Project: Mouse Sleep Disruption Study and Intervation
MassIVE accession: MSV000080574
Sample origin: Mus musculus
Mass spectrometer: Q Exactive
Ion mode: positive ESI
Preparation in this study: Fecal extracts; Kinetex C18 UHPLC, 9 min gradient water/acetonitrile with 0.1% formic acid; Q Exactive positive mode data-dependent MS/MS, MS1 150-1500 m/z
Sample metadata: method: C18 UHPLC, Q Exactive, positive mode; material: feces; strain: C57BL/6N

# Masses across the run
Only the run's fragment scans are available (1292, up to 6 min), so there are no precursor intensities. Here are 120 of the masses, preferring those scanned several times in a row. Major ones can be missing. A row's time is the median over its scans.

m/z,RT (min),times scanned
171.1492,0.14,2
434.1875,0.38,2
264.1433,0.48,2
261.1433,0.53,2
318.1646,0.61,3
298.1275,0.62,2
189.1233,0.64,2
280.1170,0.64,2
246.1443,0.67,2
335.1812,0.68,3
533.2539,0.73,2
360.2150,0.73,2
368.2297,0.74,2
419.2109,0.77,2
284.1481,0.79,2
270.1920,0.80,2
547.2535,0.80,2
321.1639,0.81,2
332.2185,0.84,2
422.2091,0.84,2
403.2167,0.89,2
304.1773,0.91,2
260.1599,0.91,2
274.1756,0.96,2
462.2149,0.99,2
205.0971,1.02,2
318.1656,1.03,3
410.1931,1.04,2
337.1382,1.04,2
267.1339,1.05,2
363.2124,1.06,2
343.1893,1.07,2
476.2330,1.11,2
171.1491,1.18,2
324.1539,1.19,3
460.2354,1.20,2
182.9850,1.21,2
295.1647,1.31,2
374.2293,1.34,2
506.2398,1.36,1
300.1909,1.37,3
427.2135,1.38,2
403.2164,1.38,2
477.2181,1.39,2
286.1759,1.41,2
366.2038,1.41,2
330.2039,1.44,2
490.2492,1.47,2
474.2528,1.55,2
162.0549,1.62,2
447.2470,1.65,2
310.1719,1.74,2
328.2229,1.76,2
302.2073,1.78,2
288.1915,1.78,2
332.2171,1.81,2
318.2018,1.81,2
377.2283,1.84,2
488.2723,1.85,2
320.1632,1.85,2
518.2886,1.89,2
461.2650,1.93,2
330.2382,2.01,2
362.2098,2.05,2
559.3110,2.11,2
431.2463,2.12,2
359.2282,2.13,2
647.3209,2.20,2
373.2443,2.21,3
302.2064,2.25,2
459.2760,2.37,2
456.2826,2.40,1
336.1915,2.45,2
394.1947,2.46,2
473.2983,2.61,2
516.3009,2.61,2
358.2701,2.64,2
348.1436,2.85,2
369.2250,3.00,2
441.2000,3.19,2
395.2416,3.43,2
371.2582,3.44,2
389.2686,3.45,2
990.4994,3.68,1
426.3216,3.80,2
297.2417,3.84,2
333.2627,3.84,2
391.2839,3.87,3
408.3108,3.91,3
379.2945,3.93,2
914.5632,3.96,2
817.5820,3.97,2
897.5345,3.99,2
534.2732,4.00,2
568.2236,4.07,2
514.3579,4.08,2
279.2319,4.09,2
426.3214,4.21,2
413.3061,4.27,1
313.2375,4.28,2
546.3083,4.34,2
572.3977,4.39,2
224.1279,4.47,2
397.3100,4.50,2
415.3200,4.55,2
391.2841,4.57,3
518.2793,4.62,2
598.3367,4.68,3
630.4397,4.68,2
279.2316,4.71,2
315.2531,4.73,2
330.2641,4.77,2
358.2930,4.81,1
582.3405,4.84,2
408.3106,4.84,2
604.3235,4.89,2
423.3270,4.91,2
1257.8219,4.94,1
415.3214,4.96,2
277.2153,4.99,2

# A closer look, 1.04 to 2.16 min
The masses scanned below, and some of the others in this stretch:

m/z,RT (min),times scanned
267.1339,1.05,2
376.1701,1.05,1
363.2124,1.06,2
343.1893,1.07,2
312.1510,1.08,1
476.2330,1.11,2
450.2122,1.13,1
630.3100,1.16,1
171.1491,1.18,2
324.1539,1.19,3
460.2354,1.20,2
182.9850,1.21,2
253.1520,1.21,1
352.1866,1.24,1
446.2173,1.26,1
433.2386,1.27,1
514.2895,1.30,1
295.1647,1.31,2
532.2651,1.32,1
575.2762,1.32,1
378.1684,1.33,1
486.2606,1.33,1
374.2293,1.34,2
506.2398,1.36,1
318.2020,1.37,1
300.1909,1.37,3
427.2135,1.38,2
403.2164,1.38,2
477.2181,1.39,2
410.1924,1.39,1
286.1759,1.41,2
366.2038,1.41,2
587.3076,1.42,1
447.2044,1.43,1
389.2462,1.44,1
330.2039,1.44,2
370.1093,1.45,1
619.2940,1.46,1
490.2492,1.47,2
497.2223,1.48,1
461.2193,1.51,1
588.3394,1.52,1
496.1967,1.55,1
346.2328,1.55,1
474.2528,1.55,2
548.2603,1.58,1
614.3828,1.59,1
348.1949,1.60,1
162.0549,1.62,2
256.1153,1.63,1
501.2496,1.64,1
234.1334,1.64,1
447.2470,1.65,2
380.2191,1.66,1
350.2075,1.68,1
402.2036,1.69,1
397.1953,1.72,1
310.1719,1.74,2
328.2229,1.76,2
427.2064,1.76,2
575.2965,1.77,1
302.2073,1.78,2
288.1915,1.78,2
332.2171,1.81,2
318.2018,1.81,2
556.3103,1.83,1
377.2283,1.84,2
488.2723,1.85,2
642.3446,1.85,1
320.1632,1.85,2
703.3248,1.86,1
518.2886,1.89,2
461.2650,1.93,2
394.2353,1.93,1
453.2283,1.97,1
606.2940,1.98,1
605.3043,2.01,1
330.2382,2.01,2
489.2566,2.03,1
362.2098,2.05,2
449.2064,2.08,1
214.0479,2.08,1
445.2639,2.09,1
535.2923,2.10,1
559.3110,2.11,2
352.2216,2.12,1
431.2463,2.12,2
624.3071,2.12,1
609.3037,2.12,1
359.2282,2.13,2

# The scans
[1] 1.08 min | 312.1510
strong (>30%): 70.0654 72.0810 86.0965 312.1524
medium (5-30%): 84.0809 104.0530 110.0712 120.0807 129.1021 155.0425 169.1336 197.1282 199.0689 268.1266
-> Small ions: 86.0965 C5H12N+, 84.0809 C5H10N+, 72.0810 C4H10N+, 70.0654 C4H8N+. Commonly read as 86.0965 (leucine or isoleucine immonium), 84.0809 (lysine or pipecolate immonium), 70.0654 (proline immonium), though other structures fit. Formula: undetermined. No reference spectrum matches.

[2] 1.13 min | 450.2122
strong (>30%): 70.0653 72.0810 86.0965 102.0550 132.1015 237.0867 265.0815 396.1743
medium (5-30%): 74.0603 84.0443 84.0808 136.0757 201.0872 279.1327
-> Small ions: 102.0550 C4H8NO2+, 86.0965 C5H12N+, 84.0808 C5H10N+, 84.0443 C4H6NO+, 74.0603 C3H8NO+, 72.0810 C4H10N+, 70.0653 C4H8N+. Commonly read as 86.0965 (leucine or isoleucine immonium), 84.0808 (lysine or pipecolate immonium), 84.0443 (glutamate or glutamine fragment), though other structures fit. Formula: undetermined. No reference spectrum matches.

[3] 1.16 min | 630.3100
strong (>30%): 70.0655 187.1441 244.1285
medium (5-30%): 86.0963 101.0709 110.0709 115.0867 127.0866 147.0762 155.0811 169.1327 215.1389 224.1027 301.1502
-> Small ions: 147.0762 C5H11N2O3+, 115.0867 C5H11N2O+, 110.0709 C5H8N3+, 101.0709 C4H9N2O+, 86.0963 C5H12N+, 70.0655 C4H8N+. Commonly read as 86.0963 (leucine or isoleucine immonium), 70.0655 (proline immonium), though other structures fit. Formula: undetermined. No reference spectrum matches.

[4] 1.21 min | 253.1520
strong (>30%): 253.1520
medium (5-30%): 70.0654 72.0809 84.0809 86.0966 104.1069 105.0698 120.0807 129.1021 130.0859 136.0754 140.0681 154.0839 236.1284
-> Ion C11H22N2NaO3+, likely [M+Na]+ of C11H22N2O3; structure open.
Peak formulas, by exact mass:
- 70.0654: C4H8N+ loss of C7H14NNaO3
- 72.0809: C4H10N+ loss of C7H12NNaO3
- 84.0809: C5H10N+ loss of C6H12NNaO3
- 86.0966: C5H12N+ loss of C6H10NNaO3
- 104.1069: C5H14NO+ loss of C6H8NNaO2
- 105.0698: C8H9+
- 130.0859: C6H12NO2+ loss of C5H10NNaO
- 136.0754: C8H10NO+
- 140.0681: C5H11NNaO2+ loss of C6H11NO
- 154.0839: C6H13NNaO2+ loss of C5H9NO
- 253.1520: C11H22N2NaO3+ (precursor)

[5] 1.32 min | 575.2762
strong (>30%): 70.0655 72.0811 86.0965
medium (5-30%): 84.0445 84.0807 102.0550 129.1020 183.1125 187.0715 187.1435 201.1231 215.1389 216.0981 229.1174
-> Small ions: 102.0550 C4H8NO2+, 86.0965 C5H12N+, 84.0807 C5H10N+, 84.0445 C4H6NO+, 72.0811 C4H10N+, 70.0655 C4H8N+. Commonly read as 86.0965 (leucine or isoleucine immonium), 84.0445 (glutamate or glutamine fragment), 70.0655 (proline immonium), though other structures fit. Formula: undetermined. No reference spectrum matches.

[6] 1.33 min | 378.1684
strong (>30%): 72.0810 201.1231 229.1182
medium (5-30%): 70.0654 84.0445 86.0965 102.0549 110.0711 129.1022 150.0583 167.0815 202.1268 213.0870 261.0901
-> Ion C15H28N3O6S+, likely [M+H]+ of C15H27N3O6S; structure open.
Peak formulas, by exact mass:
- 70.0654: C4H8N+
- 72.0810: C4H10N+
- 84.0445: C4H6NO+
- 86.0965: C5H12N+
- 102.0549: C4H8NO2+
- 110.0711: C5H8N3+
- 150.0583: C5H12NO2S+
- 167.0815: C8H11N2O2+
- 201.1231: C9H17N2O3+ loss of C6H11NO3S
- 213.0870: C9H13N2O4+ loss of C6H15NO2S
- 229.1182: C10H17N2O4+ loss of C5H11NO2S
- 261.0901: C10H17N2O4S+ loss of C5H11NO2
Chance of each structure for C15H27N3O6S [M+H]+:
- 0.50 Val-Glu-Met, CSCCC(NC(=O)C(CCC(=O)O)NC(=O)C(N)C(C)C)C(=O)O
- 0.50 other

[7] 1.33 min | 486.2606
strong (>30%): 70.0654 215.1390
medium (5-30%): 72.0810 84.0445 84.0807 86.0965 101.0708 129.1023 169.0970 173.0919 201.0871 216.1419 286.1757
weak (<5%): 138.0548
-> Best ion formula, uncertain: C26H36N3O6+. This ion alone may not settle the call.
Peak formulas, by exact mass:
- 70.0654: C4H8N+
- 72.0810: C4H10N+
- 84.0445: C4H6NO+
- 84.0807: C5H10N+
- 86.0965: C5H12N+
- 101.0708: C4H9N2O+
- 169.0970: C8H13N2O2+
- 173.0919: C7H13N2O3+
- 201.0871: C8H13N2O4+
- 215.1390: C10H19N2O3+
- 286.1757: C13H24N3O4+

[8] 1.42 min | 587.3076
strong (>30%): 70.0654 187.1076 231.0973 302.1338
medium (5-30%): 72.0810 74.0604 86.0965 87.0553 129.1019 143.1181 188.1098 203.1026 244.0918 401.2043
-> Small ions: 143.1181 C7H15N2O+, 87.0553 C3H7N2O+, 86.0965 C5H12N+, 74.0604 C3H8NO+, 72.0810 C4H10N+, 70.0654 C4H8N+. Commonly read as 86.0965 (leucine or isoleucine immonium), 70.0654 (proline immonium), though other structures fit. Formula: undetermined. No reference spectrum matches.

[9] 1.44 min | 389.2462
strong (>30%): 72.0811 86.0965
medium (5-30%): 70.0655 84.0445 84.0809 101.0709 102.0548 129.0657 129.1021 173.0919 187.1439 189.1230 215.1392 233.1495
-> Small ions: 173.0919 C7H13N2O3+, 129.0657 C5H9N2O2+, 102.0548 C4H8NO2+, 101.0709 C4H9N2O+, 86.0965 C5H12N+, 84.0809 C5H10N+, 84.0445 C4H6NO+, 72.0811 C4H10N+, 70.0655 C4H8N+. Commonly read as 86.0965 (leucine or isoleucine immonium), though other structures fit. Candidate ion formulas, none certain: C19H37N2O4S+, score 0.34. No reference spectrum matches.

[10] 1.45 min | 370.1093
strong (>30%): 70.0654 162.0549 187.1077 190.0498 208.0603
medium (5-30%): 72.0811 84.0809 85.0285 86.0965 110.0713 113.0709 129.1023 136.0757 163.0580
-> Small ions: 113.0709 C5H9N2O+, 86.0965 C5H12N+, 85.0285 C4H5O2+, 84.0809 C5H10N+, 72.0811 C4H10N+, 70.0654 C4H8N+. Commonly read as 86.0965 (leucine or isoleucine immonium), 84.0809 (lysine or pipecolate immonium), 70.0654 (proline immonium), though other structures fit. Formula: undetermined. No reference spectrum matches.

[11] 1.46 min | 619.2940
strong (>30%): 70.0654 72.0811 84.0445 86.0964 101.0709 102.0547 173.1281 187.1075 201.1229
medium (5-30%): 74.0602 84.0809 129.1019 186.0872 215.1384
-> Small ions: 102.0547 C4H8NO2+, 101.0709 C4H9N2O+, 86.0964 C5H12N+, 84.0809 C5H10N+, 84.0445 C4H6NO+, 74.0602 C3H8NO+, 72.0811 C4H10N+, 70.0654 C4H8N+. Commonly read as 86.0964 (leucine or isoleucine immonium), 84.0445 (glutamate or glutamine fragment), 70.0654 (proline immonium), though other structures fit. Formula: undetermined. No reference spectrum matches.

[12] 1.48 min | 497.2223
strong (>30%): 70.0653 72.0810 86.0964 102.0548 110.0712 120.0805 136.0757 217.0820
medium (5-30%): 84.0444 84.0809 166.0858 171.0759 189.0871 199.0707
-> Small ions: 171.0759 C7H11N2O3+, 102.0548 C4H8NO2+, 86.0964 C5H12N+, 84.0809 C5H10N+, 84.0444 C4H6NO+, 72.0810 C4H10N+, 70.0653 C4H8N+. Commonly read as 86.0964 (leucine or isoleucine immonium), 84.0809 (lysine or pipecolate immonium), 84.0444 (glutamate or glutamine fragment), though other structures fit. Formula: undetermined. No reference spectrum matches.

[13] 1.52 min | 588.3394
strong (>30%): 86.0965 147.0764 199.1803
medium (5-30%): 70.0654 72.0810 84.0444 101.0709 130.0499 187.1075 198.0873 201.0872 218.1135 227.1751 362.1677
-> Ion C25H46N7O9+, likely [M+H]+ of C25H45N7O9; structure open.
Peak formulas, by exact mass:
- 70.0654: C4H8N+
- 72.0810: C4H10N+
- 84.0444: C4H6NO+
- 86.0965: C5H12N+
- 101.0709: C4H9N2O+
- 130.0499: C5H8NO3+
- 147.0764: C5H11N2O3+
- 187.1075: C8H15N2O3+
- 198.0873: C8H12N3O3+
- 199.1803: C11H23N2O+
- 227.1751: C12H23N2O2+
- 362.1677: C13H24N5O7+

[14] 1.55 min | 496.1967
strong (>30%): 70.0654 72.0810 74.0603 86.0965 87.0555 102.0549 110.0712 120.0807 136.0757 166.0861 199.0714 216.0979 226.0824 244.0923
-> Small ions: 102.0549 C4H8NO2+, 87.0555 C3H7N2O+, 86.0965 C5H12N+, 74.0603 C3H8NO+, 72.0810 C4H10N+, 70.0654 C4H8N+. Commonly read as 86.0965 (leucine or isoleucine immonium), 70.0654 (proline immonium), though other structures fit. Formula: undetermined. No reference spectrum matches.

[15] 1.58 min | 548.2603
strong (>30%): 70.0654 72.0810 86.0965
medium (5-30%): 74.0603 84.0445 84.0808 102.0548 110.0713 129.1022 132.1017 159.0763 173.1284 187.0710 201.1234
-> Small ions: 159.0763 C6H11N2O3+, 102.0548 C4H8NO2+, 86.0965 C5H12N+, 84.0808 C5H10N+, 84.0445 C4H6NO+, 74.0603 C3H8NO+, 72.0810 C4H10N+, 70.0654 C4H8N+. Commonly read as 86.0965 (leucine or isoleucine immonium), 84.0808 (lysine or pipecolate immonium), 84.0445 (glutamate or glutamine fragment), though other structures fit. Formula: undetermined. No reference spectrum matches.

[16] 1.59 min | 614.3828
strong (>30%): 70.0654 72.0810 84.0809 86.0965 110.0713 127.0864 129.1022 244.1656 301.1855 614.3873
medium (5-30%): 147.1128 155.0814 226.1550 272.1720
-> Ion C28H52N7O8+, likely [M+H]+ of C28H51N7O8; structure open.
Peak formulas, by exact mass:
- 70.0654: C4H8N+
- 72.0810: C4H10N+
- 84.0809: C5H10N+
- 86.0965: C5H12N+
- 110.0713: C5H8N3+
- 127.0864: C6H11N2O+
- 147.1128: C6H15N2O2+
- 155.0814: C7H11N2O2+
- 226.1550: C11H20N3O2+
- 244.1656: C11H22N3O3+
- 272.1720: C11H22N5O3+
- 614.3873: C28H52N7O8+ (precursor)
Chance of each structure for C28H51N7O8 [M+H]+:
- 0.14 CC(C)CC(NC(=O)C(NC(=O)C(N)C(C)C)C(C)O)C(=O)NCC(=O)N1CCCC1C(=O)NC(CCCCN)C(=O)O (in silico)
- 0.86 other

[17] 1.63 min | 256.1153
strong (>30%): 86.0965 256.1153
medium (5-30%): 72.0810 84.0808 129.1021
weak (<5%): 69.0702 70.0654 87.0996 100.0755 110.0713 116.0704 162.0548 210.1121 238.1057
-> Tentatively Methyl pantothenate, COC(=O)CCNC(=O)C(O)C(C)(C)CO (C10H19NO5, [M+Na]+). This ion alone may not settle the call.
Peak formulas, by exact mass:
- 69.0702: C5H9+ loss of C5H10NNaO5
- 70.0654: C4H8N+ loss of C6H11NaO5
- 72.0810: C4H10N+ loss of C6H9NaO5
- 84.0808: C5H10N+ loss of C5H9NaO5
- 86.0965: C5H12N+ loss of C5H7NaO5
- 100.0755: C5H10NO+ loss of C5H9NaO4
- 116.0704: C5H10NO2+ loss of C5H9NaO3
- 238.1057: C10H17NNaO4+ loss of H2O
- 256.1153: C10H19NNaO5+ (precursor)

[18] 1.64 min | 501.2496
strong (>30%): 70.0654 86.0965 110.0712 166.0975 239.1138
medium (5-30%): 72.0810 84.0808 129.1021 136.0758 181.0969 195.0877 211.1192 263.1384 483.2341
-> Small ions: 86.0965 C5H12N+, 84.0808 C5H10N+, 72.0810 C4H10N+, 70.0654 C4H8N+. Commonly read as 86.0965 (leucine or isoleucine immonium), 70.0654 (proline immonium), though other structures fit. Formula: undetermined. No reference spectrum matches.

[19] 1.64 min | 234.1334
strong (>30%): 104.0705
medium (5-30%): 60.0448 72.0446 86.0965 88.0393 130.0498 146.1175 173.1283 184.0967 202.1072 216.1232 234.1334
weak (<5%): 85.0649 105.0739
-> Elutes with scan 17, and together they fit one molecule, C10H19NO5, as [M+Na]+ there and [M+H]+ here. Tentatively Methyl pantothenate, COC(=O)CCNC(=O)C(O)C(C)(C)CO (C10H19NO5, [M+H]+).
Peak formulas, by exact mass:
- 60.0448: C2H6NO+ loss of C8H14O4
- 72.0446: C3H6NO+ loss of C7H14O4
- 85.0649: C5H9O+ loss of C5H11NO4
- 86.0965: C5H12N+ loss of C5H8O5
- 88.0393: C3H6NO2+ loss of C7H14O3
- 104.0705: C4H10NO2+ loss of C6H10O3
- 130.0498: C5H8NO3+ loss of C5H12O2
- 146.1175: C7H16NO2+ loss of C3H4O3
- 184.0967: C9H14NO3+
- 202.1072: C9H16NO4+ loss of CH4O
- 216.1232: C10H18NO4+ loss of H2O
- 234.1334: C10H20NO5+ (precursor)
Chance of each structure for C10H19NO5 [M+H]+:
- 0.62 Methyl pantothenate, COC(=O)CCNC(=O)C(O)C(C)(C)CO
- 0.38 other

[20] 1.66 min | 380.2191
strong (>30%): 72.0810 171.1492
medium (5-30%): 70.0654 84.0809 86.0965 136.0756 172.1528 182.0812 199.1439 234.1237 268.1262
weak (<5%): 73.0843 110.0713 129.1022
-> Tentatively Val-Val-Tyr, CC(C)C(N)C(=O)NC(C(=O)NC(Cc1ccc(O)cc1)C(=O)O)C(C)C or a related isomer (C19H29N3O5, [M+H]+).
Peak formulas, by exact mass:
- 70.0654: C4H8N+
- 72.0810: C4H10N+
- 84.0809: C5H10N+
- 86.0965: C5H12N+
- 110.0713: C5H8N3+
- 136.0756: C8H10NO+
- 171.1492: C9H19N2O+
- 182.0812: C9H12NO3+ loss of C10H18N2O2
- 199.1439: C10H19N2O2+ loss of C9H11NO3
- 234.1237: C12H16N3O2+ loss of C7H14O3

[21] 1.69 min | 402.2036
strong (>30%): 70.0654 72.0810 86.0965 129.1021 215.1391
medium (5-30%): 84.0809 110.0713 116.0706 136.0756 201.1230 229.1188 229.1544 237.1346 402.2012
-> Comes out with scan 20, and the two masses fit one molecule, C19H29N3O5, as [M+H]+ there and [M+Na]+ here. Without that clue: Small ions: 116.0706 C5H10NO2+, 86.0965 C5H12N+, 84.0809 C5H10N+, 72.0810 C4H10N+, 70.0654 C4H8N+. Commonly read as 86.0965 (leucine or isoleucine immonium), 70.0654 (proline immonium), though other structures fit. Formula: undetermined. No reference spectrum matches.

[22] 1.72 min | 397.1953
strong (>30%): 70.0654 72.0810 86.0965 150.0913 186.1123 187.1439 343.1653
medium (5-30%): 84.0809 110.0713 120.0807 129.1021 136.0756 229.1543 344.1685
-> Ion C19H29N2O7+, likely [M+H]+ of C19H28N2O7; structure open.
Peak formulas, by exact mass:
- 70.0654: C4H8N+
- 72.0810: C4H10N+
- 84.0809: C5H10N+
- 86.0965: C5H12N+
- 136.0756: C8H10NO+
- 150.0913: C9H12NO+
- 186.1123: C9H16NO3+
- 187.1439: C9H19N2O2+
- 229.1543: C11H21N2O3+ loss of C8H8O4
- 343.1653: C19H23N2O4+ loss of 3 H2O

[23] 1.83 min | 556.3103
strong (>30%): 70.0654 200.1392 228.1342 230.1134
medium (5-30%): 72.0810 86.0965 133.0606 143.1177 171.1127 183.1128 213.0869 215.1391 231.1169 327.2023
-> Ion C24H42N7O8+, likely [M+H]+ of C24H41N7O8; structure open.
Peak formulas, by exact mass:
- 70.0654: C4H8N+
- 72.0810: C4H10N+
- 86.0965: C5H12N+
- 133.0606: C4H9N2O3+
- 143.1177: C7H15N2O+
- 171.1127: C8H15N2O2+
- 183.1128: C9H15N2O2+
- 200.1392: C9H18N3O2+
- 213.0869: C9H13N2O4+
- 215.1391: C10H19N2O3+
- 228.1342: C10H18N3O3+
Chance of each structure for C24H41N7O8 [M+H]+:
- 0.12 CCC(C)C(NC(=O)C(N)CC(N)=O)C(=O)NC(C(=O)N1CCCC1C(=O)NC(CC(N)=O)C(=O)O)C(C)C (in silico)
- 0.03 CC(C)CC(NC(=O)C(N)CC(N)=O)C(=O)NC(C(=O)N1CCCC1C(=O)NC(CC(N)=O)C(=O)O)C(C)C (in silico)
- 0.85 other

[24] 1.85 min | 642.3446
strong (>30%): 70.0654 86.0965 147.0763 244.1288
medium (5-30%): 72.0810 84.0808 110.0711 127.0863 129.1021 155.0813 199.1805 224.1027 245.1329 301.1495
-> Ion C28H48N7O10+, likely [M+H]+ of C28H47N7O10; structure open.
Peak formulas, by exact mass:
- 70.0654: C4H8N+
- 72.0810: C4H10N+
- 84.0808: C5H10N+
- 86.0965: C5H12N+
- 110.0711: C5H8N3+
- 127.0863: C6H11N2O+
- 147.0763: C5H11N2O3+
- 155.0813: C7H11N2O2+
- 199.1805: C11H23N2O+
- 224.1027: C10H14N3O3+
- 244.1288: C10H18N3O4+

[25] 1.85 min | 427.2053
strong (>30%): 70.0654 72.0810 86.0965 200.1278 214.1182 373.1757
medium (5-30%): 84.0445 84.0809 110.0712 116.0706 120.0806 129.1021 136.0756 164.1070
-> Neutral losses: 3 H2O to 373.1757. Small ions: 116.0706 C5H10NO2+, 86.0965 C5H12N+, 84.0809 C5H10N+, 84.0445 C4H6NO+, 72.0810 C4H10N+, 70.0654 C4H8N+. Commonly read as 86.0965 (leucine or isoleucine immonium), 84.0809 (lysine or pipecolate immonium), 84.0445 (glutamate or glutamine fragment), though other structures fit. Formula: undetermined. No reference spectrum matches.

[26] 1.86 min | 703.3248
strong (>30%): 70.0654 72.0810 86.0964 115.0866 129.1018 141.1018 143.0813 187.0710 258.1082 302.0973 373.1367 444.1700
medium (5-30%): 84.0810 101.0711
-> The ion is best explained as C27H51N4O17+.
Peak formulas, by exact mass:
- 70.0654: C4H8N+
- 72.0810: C4H10N+
- 84.0810: C5H10N+
- 86.0964: C5H12N+
- 101.0711: C4H9N2O+
- 115.0866: C5H11N2O+
- 141.1018: C7H13N2O+
- 143.0813: C6H11N2O2+
- 187.0710: C7H11N2O4+
- 258.1082: C10H16N3O5+
- 444.1700: C16H30NO13+

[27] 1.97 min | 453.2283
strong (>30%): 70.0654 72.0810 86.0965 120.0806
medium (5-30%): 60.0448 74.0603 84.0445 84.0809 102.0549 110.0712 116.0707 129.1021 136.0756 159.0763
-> Small ions: 159.0763 C6H11N2O3+, 116.0707 C5H10NO2+, 102.0549 C4H8NO2+, 86.0965 C5H12N+, 84.0809 C5H10N+, 84.0445 C4H6NO+, 74.0603 C3H8NO+, 72.0810 C4H10N+, 70.0654 C4H8N+, 60.0448 C2H6NO+. Commonly read as 86.0965 (leucine or isoleucine immonium), 84.0809 (lysine or pipecolate immonium), 70.0654 (proline immonium), though other structures fit. Candidate ion formulas, none certain: C28H29N4O2+, score 0.17. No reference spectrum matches.

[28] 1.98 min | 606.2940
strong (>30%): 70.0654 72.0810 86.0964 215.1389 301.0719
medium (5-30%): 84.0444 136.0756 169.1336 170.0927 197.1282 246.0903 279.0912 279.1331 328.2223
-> Small ions: 86.0964 C5H12N+, 84.0444 C4H6NO+, 72.0810 C4H10N+, 70.0654 C4H8N+. Commonly read as 86.0964 (leucine or isoleucine immonium), 70.0654 (proline immonium), though other structures fit. Formula: undetermined. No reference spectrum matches.

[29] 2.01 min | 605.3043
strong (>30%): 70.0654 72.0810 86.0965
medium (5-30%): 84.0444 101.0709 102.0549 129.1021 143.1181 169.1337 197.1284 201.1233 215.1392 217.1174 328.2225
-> Small ions: 143.1181 C7H15N2O+, 102.0549 C4H8NO2+, 101.0709 C4H9N2O+, 86.0965 C5H12N+, 84.0444 C4H6NO+, 72.0810 C4H10N+, 70.0654 C4H8N+. Commonly read as 86.0965 (leucine or isoleucine immonium), 84.0444 (glutamate or glutamine fragment), 70.0654 (proline immonium), though other structures fit. Formula: undetermined. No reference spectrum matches.

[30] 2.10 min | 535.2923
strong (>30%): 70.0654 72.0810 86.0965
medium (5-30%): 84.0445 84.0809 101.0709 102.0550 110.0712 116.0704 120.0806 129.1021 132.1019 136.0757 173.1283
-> Small ions: 116.0704 C5H10NO2+, 102.0550 C4H8NO2+, 101.0709 C4H9N2O+, 86.0965 C5H12N+, 84.0809 C5H10N+, 84.0445 C4H6NO+, 72.0810 C4H10N+, 70.0654 C4H8N+. Commonly read as 86.0965 (leucine or isoleucine immonium), 84.0809 (lysine or pipecolate immonium), 70.0654 (proline immonium), though other structures fit. Formula: undetermined. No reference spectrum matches.

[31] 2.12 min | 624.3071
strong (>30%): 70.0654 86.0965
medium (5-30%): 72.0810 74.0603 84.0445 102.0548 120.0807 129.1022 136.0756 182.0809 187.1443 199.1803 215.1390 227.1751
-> Small ions: 102.0548 C4H8NO2+, 86.0965 C5H12N+, 84.0445 C4H6NO+, 74.0603 C3H8NO+, 72.0810 C4H10N+, 70.0654 C4H8N+. Commonly read as 86.0965 (leucine or isoleucine immonium), 70.0654 (proline immonium), though other structures fit. Formula: undetermined. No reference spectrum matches.

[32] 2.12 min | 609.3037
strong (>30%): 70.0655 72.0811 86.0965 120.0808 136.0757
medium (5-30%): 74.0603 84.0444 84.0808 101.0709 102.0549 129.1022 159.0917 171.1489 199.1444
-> Small ions: 159.0917 C10H11N2+, 102.0549 C4H8NO2+, 101.0709 C4H9N2O+, 86.0965 C5H12N+, 84.0808 C5H10N+, 84.0444 C4H6NO+, 74.0603 C3H8NO+, 72.0811 C4H10N+, 70.0655 C4H8N+. Commonly read as 159.0917 (tryptophan immonium), 86.0965 (leucine or isoleucine immonium), 84.0808 (lysine or pipecolate immonium), though other structures fit. Formula: undetermined. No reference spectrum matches.

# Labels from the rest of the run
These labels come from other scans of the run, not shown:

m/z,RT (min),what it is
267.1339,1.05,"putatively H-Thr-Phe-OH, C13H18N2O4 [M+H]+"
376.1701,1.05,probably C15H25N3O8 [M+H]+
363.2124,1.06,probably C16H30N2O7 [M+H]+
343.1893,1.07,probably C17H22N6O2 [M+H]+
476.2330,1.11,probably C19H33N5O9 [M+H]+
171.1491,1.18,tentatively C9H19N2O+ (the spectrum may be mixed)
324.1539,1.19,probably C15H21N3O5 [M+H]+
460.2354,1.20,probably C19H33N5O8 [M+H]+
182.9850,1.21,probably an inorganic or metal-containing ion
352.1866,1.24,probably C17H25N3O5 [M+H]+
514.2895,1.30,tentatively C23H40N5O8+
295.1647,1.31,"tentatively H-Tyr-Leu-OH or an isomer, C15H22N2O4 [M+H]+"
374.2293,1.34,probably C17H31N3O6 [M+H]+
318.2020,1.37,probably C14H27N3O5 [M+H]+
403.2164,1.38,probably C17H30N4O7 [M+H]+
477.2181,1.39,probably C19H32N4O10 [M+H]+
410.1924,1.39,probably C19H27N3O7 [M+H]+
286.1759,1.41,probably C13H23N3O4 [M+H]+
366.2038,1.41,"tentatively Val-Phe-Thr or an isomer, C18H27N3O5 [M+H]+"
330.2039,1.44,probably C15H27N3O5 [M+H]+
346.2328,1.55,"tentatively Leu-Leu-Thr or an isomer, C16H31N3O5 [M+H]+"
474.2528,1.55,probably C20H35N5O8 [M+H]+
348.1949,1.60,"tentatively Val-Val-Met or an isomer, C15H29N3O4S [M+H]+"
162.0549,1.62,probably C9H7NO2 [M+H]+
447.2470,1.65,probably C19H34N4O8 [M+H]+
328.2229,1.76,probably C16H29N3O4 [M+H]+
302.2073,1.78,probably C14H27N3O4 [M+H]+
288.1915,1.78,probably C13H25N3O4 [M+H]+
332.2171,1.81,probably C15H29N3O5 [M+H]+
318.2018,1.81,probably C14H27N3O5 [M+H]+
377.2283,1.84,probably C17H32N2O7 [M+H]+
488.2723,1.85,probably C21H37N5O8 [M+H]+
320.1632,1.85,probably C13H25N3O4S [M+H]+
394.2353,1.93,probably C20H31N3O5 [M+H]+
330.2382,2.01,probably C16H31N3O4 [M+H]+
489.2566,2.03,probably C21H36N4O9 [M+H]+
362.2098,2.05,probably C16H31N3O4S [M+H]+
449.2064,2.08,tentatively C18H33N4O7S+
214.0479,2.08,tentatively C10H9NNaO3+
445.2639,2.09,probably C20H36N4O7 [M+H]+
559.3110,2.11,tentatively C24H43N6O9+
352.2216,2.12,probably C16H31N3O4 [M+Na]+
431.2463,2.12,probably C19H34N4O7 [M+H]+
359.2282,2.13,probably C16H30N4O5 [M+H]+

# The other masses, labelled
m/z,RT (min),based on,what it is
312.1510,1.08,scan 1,no label
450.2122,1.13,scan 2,no label
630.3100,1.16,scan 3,no label
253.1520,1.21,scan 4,probably C11H22N2O3 [M+Na]+
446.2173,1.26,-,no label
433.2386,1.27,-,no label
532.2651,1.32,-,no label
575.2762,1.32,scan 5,no label
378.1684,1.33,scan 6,probably C15H27N3O6S [M+H]+
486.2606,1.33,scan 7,tentatively C26H36N3O6+
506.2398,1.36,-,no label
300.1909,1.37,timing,probably [M+H-H2O]+ of the molecule that gives 318.2020 (C14H27N3O5)
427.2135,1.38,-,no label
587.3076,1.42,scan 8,no label
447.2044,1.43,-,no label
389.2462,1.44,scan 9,no label
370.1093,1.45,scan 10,no label
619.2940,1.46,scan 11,no label
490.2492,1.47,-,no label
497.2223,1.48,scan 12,no label
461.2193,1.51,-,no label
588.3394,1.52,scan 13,probably C25H45N7O9 [M+H]+
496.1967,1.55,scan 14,no label
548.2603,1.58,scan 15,no label
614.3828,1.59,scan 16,probably C28H51N7O8 [M+H]+
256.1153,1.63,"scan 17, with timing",probably [M+Na]+ of the molecule that gives 234.1334 (tentatively Methyl pantothenate)
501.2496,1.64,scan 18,no label
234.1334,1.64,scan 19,"tentatively Methyl pantothenate, C10H19NO5 [M+H]+"
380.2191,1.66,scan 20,"tentatively Val-Val-Tyr or an isomer, C19H29N3O5 [M+H]+"
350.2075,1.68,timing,probably [M+Na]+ of the molecule that gives 328.2229 (C16H29N3O4)
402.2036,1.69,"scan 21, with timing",probably [M+Na]+ of the molecule that gives 380.2191 (tentatively Val-Val-Tyr or an isomer)
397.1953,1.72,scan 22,probably C19H28N2O7 [M+H]+
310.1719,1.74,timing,probably [M+Na]+ of the molecule that gives 288.1915 (C13H25N3O4)
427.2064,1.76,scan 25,no label
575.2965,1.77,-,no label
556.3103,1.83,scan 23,probably C24H41N7O8 [M+H]+
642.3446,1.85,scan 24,probably C28H47N7O10 [M+H]+
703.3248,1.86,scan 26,C27H51N4O17+
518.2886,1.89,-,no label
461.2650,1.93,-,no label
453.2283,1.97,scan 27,no label
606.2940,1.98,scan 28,no label
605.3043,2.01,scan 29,no label
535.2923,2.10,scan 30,no label
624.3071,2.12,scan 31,no label
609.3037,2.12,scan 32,no label

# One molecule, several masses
- At 1.37 min, 2 masses probably come from one molecule, C14H27N3O5: 318.2020 [M+H]+ and 300.1909 [M+H-H2O]+.
- At 1.64 min, 2 masses probably come from one molecule, tentatively Methyl pantothenate (C10H19NO5): 234.1334 [M+H]+ and 256.1153 [M+Na]+.
- At 1.66 min, 2 masses probably come from one molecule, tentatively Val-Val-Tyr or an isomer (C19H29N3O5): 380.2191 [M+H]+ and 402.2036 [M+Na]+.
- At 1.76 min, 2 masses probably come from one molecule, C16H29N3O4: 328.2229 [M+H]+ and 350.2075 [M+Na]+.
- At 1.78 min, 2 masses probably come from one molecule, C13H25N3O4: 288.1915 [M+H]+ and 310.1719 [M+Na]+.